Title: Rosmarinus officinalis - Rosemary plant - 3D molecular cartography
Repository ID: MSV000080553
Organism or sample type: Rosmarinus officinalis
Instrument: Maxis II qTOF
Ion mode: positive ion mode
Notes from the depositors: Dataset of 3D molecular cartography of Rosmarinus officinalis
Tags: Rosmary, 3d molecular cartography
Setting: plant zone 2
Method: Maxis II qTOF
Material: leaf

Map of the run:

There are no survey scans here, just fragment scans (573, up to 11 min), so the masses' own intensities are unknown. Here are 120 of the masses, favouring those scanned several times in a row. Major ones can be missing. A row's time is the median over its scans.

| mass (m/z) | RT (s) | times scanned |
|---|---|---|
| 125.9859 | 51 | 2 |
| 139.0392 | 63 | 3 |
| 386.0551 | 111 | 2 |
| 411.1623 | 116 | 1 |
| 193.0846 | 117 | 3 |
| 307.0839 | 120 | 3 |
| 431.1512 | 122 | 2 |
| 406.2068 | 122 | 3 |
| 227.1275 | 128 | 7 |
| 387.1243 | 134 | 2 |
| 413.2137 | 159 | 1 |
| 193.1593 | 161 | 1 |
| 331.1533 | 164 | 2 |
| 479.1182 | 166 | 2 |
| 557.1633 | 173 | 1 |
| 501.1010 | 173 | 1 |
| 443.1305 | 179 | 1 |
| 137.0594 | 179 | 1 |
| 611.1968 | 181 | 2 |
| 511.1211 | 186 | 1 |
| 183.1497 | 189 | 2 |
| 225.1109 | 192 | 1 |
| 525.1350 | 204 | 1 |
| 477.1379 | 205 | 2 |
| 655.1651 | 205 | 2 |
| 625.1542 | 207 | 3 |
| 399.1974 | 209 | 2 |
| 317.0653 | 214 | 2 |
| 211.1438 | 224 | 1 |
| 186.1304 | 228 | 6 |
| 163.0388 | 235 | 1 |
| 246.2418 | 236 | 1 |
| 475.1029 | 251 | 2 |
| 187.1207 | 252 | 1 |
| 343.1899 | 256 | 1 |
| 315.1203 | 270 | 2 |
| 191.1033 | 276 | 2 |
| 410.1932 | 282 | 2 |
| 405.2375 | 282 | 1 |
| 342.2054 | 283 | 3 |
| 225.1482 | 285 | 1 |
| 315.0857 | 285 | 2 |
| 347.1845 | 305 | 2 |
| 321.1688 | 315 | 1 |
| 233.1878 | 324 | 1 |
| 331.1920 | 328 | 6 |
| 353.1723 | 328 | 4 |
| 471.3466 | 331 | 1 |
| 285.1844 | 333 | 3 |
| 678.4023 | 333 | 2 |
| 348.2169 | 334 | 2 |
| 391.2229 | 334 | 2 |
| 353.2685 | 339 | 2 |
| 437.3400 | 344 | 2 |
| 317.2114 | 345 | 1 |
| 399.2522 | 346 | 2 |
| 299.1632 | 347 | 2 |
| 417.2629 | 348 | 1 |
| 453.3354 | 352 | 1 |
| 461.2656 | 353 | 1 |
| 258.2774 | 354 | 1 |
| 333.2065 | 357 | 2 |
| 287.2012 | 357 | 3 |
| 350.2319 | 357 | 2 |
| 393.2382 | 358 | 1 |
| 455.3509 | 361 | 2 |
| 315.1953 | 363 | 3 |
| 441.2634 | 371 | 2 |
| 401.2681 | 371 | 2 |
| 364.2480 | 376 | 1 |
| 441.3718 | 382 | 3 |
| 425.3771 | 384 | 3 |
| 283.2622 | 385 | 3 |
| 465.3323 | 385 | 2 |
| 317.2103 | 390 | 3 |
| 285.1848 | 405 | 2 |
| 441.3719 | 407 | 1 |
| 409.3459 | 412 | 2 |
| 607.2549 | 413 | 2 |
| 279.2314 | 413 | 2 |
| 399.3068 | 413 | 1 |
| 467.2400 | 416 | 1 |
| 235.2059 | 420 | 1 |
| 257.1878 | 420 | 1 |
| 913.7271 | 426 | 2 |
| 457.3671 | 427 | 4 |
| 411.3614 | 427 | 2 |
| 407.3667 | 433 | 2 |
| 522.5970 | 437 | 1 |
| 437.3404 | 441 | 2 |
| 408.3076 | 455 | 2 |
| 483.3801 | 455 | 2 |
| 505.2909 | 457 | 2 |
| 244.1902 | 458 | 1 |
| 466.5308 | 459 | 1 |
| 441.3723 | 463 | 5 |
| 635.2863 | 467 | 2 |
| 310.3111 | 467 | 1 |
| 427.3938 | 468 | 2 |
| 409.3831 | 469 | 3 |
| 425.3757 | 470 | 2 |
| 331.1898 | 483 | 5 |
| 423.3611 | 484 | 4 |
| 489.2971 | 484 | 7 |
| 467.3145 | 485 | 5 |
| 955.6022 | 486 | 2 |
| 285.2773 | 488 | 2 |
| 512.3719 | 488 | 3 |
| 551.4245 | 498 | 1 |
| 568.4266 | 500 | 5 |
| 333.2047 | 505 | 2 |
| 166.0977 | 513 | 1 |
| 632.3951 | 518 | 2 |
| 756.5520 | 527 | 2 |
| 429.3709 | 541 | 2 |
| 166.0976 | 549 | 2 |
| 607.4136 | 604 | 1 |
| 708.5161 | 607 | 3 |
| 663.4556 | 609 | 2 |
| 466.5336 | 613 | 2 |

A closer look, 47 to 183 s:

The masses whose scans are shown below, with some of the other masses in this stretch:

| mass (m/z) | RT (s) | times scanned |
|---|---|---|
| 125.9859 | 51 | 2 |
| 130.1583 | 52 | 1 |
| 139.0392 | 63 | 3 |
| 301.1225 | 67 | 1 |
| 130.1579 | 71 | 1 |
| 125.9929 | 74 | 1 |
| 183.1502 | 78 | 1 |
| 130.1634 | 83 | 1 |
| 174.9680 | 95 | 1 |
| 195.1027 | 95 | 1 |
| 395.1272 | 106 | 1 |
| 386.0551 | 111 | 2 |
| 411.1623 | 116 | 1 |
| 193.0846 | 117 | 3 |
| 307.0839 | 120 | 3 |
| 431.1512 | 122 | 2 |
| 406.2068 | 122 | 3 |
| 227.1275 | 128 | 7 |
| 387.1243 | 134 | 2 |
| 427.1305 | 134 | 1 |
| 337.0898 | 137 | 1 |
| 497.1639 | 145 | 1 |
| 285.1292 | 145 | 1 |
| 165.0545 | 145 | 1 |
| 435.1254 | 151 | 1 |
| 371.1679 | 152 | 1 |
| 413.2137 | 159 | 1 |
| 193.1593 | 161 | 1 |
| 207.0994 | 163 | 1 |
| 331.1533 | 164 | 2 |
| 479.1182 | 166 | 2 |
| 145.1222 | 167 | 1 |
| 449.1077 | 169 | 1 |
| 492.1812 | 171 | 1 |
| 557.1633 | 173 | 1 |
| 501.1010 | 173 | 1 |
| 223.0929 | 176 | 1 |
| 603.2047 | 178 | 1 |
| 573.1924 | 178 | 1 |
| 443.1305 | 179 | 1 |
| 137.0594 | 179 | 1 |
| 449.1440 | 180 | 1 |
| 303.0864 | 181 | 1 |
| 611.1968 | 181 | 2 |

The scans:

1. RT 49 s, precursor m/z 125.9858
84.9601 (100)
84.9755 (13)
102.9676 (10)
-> Probably not a sample metabolite as such: calcium adduct ion, CaC3H4NO2+. A better scan would help confirm this. Estimated probability 0.86.

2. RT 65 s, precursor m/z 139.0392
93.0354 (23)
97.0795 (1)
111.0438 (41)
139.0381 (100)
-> Ion C7H7O3+, likely [M+H]+ of C7H6O3; structure open. Estimated probability 0.84.
Fragment ions:
  111.0438: C6H7O2+
  139.0381: C7H7O3+ (precursor)
Candidates for C7H6O3 [M+H]+, with the chance of each:
  2,5-Dihydroxybenzaldehyde, O=Cc1cc(O)ccc1O 34%
  3,4-Dihydroxybenzaldehyde, O=Cc1ccc(O)c(O)c1 7%
  3a,6a-dihydro-3H-cyclopenta[b]furan-2,6-dione, O=C1CC2C=CC(=O)C2O1 7%
  2,3-Dihydroxybenzaldehyde, O=Cc1cccc(O)c1O 3%
  not listed 49%

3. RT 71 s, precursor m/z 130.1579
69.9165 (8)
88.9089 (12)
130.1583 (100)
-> Ion formula probably C8H20N+. A better scan would help confirm this.

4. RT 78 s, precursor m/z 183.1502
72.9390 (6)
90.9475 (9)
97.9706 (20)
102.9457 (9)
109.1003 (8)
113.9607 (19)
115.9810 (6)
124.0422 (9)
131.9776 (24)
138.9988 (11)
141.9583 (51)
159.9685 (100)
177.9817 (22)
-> Likely inorganic or metal-containing ion. Estimated probability 0.80.

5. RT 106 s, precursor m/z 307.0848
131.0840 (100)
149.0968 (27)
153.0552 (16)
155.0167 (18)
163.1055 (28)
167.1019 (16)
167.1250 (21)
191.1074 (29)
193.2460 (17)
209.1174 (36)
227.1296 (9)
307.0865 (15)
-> Ion C12H19O7S+, likely [M+H]+ of C12H18O7S; structure open. A better scan would help confirm this. Estimated probability 0.89.
Fragment ions:
  131.0840: C10H11+
  149.0968: C10H13O+
  153.0552: C8H9O3+
  209.1174: C12H17O3+
  307.0865: C12H19O7S+ (precursor)
Candidates for C12H18O7S [M+H]+, with the chance of each:
  Sulfo jasmonate, O=C(O)CC1CCC(=O)C1CC=CCCOS(=O)(=O)O 20%
  CC(C=CCC1C(=O)CCC1CC(=O)O)OS(=O)(=O)O 3%
  not listed 77%

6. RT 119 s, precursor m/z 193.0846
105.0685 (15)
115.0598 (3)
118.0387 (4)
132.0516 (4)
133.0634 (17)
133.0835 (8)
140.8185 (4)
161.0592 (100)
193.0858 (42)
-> Ion formula probably C11H13O3+. A better scan would help confirm this. Estimated probability 0.88.
Fragment ions:
  105.0685: C8H9+
  133.0634: C9H9O+
  161.0592: C10H9O2+
  193.0858: C11H13O3+ (precursor)

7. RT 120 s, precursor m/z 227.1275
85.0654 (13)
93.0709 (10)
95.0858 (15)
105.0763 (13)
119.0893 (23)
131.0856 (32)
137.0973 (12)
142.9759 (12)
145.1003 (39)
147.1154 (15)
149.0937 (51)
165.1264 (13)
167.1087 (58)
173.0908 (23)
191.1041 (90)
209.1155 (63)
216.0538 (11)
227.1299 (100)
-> Mass differences fit H2O to 209.1155, C5H8O4 to 95.0858. Low-mass fragments fit 95.0858 C7H11+, 93.0709 C7H9+. No confident formula. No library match.

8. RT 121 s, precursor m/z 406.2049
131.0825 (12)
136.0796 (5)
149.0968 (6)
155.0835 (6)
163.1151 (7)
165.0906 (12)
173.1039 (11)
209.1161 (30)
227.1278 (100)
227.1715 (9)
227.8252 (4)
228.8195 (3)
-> Ion C18H32NO9+, likely [M+NH4]+ of C18H28O9; structure open. Estimated probability 0.79.
Fragment ions:
  149.0968: C10H13O+
  165.0906: C10H13O2+
  209.1161: C12H17O3+
  227.1278: C12H19O4+
Candidates for C18H28O9 [M+NH4]+, with the chance of each:
  12:4+3O fatty acyl hexoside, O=C(O)CC1CCC(=O)C1CC=CCCOC1OC(CO)C(O)C(O)C1O 31%
  not listed 69%

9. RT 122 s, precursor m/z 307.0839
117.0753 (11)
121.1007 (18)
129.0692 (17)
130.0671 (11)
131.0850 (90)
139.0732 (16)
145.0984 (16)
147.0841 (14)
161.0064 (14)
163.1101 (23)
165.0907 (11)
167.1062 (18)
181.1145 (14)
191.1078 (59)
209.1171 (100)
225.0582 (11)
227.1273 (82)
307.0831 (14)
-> Ion C12H19O7S+, likely [M+H]+ of C12H18O7S; structure open. A better scan would help confirm this. Estimated probability 0.89.
Fragment ions:
  121.1007: C9H13+
  129.0692: C10H9+
  131.0850: C10H11+
  147.0841: C7H15OS+
  163.1101: C11H15O+
  165.0907: C10H13O2+
  167.1062: C10H15O2+
  191.1078: C9H19O2S+
  209.1171: C12H17O3+
  225.0582: C11H13O3S+
  227.1273: C12H19O4+
  307.0831: C12H19O7S+ (precursor)
Candidates for C12H18O7S [M+H]+, with the chance of each:
  Sulfo jasmonate, O=C(O)CC1CCC(=O)C1CC=CCCOS(=O)(=O)O 20%
  CC(C=CCC1C(=O)CCC1CC(=O)O)OS(=O)(=O)O 3%
  not listed 77%

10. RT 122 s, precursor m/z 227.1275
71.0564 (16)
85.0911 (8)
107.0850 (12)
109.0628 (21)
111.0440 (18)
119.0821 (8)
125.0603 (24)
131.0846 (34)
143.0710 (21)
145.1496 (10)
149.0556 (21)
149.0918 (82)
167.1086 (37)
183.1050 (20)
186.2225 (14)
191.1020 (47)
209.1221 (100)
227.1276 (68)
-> Ion formula C12H19O4+; adduct and structure open. Much of the strong signal is not assigned to this ion.

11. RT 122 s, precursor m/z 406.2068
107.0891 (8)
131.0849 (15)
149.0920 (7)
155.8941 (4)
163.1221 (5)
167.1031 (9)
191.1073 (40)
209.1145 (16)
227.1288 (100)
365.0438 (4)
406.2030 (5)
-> Ion C18H32NO9+, likely [M+NH4]+ of C18H28O9; structure open. A better scan would help confirm this. Estimated probability 0.92.
Fragment ions:
  131.0849: C10H11+
  191.1073: C12H15O2+
  227.1288: C12H19O4+
  406.2030: C18H32NO9+ (precursor)
Candidates for C18H28O9 [M+NH4]+, with the chance of each:
  12:4+3O fatty acyl hexoside, O=C(O)CC1CCC(=O)C1CC=CCCOC1OC(CO)C(O)C(O)C1O 18%
  not listed 82%

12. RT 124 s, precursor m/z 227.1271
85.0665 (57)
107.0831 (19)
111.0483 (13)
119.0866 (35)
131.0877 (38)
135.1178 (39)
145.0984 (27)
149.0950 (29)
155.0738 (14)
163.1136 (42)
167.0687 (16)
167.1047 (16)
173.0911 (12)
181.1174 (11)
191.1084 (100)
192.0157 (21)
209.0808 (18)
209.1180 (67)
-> Mass differences fit C2H4O2 to 167.1047. Low-mass fragments fit 135.1178 C10H15+. No confident formula. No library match.

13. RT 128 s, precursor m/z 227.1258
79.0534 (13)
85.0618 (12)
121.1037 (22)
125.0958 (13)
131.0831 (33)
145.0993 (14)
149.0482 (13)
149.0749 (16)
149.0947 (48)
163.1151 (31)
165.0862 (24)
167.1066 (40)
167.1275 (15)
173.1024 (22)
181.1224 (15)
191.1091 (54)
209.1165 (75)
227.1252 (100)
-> Ion formula C12H19O4+; adduct and structure open. A better scan would help confirm this.

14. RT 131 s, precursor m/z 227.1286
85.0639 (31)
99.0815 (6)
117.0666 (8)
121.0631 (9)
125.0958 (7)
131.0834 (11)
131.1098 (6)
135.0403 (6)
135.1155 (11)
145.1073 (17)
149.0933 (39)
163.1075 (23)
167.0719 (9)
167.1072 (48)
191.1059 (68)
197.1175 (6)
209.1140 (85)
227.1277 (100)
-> Ion formula C12H19O4+; adduct and structure open. A better scan would help confirm this.

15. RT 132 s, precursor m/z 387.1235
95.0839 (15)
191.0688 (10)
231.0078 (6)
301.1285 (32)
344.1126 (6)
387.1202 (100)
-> Candidate ion formulas, none certain: C16H23N2O7S+, score 0.09. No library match.

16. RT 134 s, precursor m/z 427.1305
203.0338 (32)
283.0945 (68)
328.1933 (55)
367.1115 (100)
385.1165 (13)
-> Mass differences fit C2H2O to 385.1165, C2H4O2 to 367.1115. No confident formula. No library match.

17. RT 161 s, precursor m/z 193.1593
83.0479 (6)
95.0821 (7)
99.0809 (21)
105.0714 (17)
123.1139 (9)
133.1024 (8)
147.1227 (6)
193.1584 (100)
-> Ion formula probably C13H21O+.

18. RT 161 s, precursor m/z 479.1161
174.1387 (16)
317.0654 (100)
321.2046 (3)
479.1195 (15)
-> Ion formula probably C22H23O12+. Estimated probability 0.51.
Fragment ions:
  317.0654: C16H13O7+
  479.1195: C22H23O12+ (precursor)

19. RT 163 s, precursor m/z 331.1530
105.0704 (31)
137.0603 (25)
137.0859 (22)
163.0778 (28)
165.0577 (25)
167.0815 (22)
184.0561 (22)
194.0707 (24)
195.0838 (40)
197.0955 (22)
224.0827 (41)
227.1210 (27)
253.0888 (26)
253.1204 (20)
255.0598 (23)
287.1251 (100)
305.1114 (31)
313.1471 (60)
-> Ion formula C19H23O5+; adduct and structure open. A better scan would help confirm this.

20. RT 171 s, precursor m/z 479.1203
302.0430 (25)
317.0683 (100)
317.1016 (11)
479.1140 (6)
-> Ion formula C22H23O12+; adduct and structure open.

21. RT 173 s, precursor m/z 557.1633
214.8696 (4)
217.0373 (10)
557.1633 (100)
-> Ion formula probably C23H20F3N10O4+. A better scan would help confirm this. Estimated probability 0.70.
Candidates for C23H19F3N10O4 [M+H]+, with the chance of each:
  Cc1noc(Cn2c(=O)c3c(ncn3C(C)C(=O)Nc3cccc(-c4cnc(C(F)(F)F)nc4)n3)n(C)c2=O)n1 27%
  not listed 73%

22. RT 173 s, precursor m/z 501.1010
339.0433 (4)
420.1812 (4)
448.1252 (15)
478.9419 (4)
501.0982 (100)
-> Ion formula C22H22NaO12+; adduct and structure open. This ion alone may not settle the call.

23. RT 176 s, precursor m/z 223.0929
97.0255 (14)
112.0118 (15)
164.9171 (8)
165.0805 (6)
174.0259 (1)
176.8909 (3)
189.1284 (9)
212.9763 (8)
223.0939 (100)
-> Ion formula probably C10H16NaO4+. A better scan would help confirm this.

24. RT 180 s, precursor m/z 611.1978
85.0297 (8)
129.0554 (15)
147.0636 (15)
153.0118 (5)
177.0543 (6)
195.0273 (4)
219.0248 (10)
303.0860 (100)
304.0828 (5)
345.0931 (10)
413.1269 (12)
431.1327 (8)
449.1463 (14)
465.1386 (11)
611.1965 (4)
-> [M+H]+ of C28H34O15; a weak lead is Hesperidin, COc1ccc(C2CC(=O)c3c(O)cc(OC4OC(COC5OC(C)C(O)C(O)C5O)C(O)C(O)C4O)cc3O2)cc1O or something close to it. Estimated probability 0.66.
Fragment ions:
  129.0554: C6H9O3+
  147.0636: C6H11O4+
  177.0543: C10H9O3+
  303.0860: C16H15O6+
  345.0931: C18H17O7+
  413.1269: C15H25O13+
  431.1327: C22H23O9+
  465.1386: C22H25O11+
  611.1965: C28H35O15+ (precursor)

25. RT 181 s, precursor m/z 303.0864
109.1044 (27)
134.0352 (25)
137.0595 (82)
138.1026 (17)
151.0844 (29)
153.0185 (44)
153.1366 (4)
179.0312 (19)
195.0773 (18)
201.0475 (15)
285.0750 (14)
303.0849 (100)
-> Ion formula probably C16H15O6+. Possibly formed in the source. Estimated probability 0.71.
Fragment ions:
  137.0595: C8H9O2+
  153.0185: C7H5O4+
  285.0750: C16H13O5+
  303.0849: C16H15O6+ (precursor)

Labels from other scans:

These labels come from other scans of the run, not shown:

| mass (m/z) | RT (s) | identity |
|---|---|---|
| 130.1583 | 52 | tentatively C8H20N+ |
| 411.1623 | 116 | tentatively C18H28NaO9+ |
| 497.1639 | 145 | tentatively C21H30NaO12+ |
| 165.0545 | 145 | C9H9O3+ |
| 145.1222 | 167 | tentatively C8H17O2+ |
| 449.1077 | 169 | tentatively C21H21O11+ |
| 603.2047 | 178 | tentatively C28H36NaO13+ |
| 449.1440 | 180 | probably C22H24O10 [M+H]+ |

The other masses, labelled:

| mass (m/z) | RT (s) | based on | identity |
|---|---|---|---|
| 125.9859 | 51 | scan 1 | probably a calcium adduct ion |
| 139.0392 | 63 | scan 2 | probably C7H6O3 [M+H]+ |
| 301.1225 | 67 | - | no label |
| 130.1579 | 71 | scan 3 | tentatively C8H20N+ |
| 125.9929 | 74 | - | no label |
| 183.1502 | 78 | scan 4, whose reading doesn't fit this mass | no label |
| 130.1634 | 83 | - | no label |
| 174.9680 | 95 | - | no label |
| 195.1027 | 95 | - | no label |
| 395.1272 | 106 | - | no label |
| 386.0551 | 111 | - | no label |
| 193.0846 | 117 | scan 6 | tentatively C11H13O3+ |
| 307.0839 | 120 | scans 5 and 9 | probably C12H18O7S [M+H]+ |
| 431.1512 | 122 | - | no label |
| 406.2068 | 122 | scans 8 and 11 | probably C18H28O9 [M+NH4]+ |
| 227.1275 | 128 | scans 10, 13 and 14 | probably C12H19O4+ (the spectrum may be mixed) |
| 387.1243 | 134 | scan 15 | no label |
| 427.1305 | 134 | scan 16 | no label |
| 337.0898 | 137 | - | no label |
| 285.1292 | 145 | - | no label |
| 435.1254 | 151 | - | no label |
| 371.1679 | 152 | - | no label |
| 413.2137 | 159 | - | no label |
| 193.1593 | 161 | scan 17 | tentatively C13H21O+ |
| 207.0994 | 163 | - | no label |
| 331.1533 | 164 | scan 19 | probably C19H23O5+ |
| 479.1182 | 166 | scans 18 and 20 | tentatively C22H23O12+ |
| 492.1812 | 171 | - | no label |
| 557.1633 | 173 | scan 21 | tentatively C23H20F3N10O4+ |
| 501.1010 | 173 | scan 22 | probably C22H22NaO12+ |
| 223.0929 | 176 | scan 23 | tentatively C10H16NaO4+ |
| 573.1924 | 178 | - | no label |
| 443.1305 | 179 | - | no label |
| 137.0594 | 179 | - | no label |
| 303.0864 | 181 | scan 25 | tentatively C16H15O6+ |
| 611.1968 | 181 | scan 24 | tentatively Hesperidin or an isomer, C28H34O15 [M+H]+ |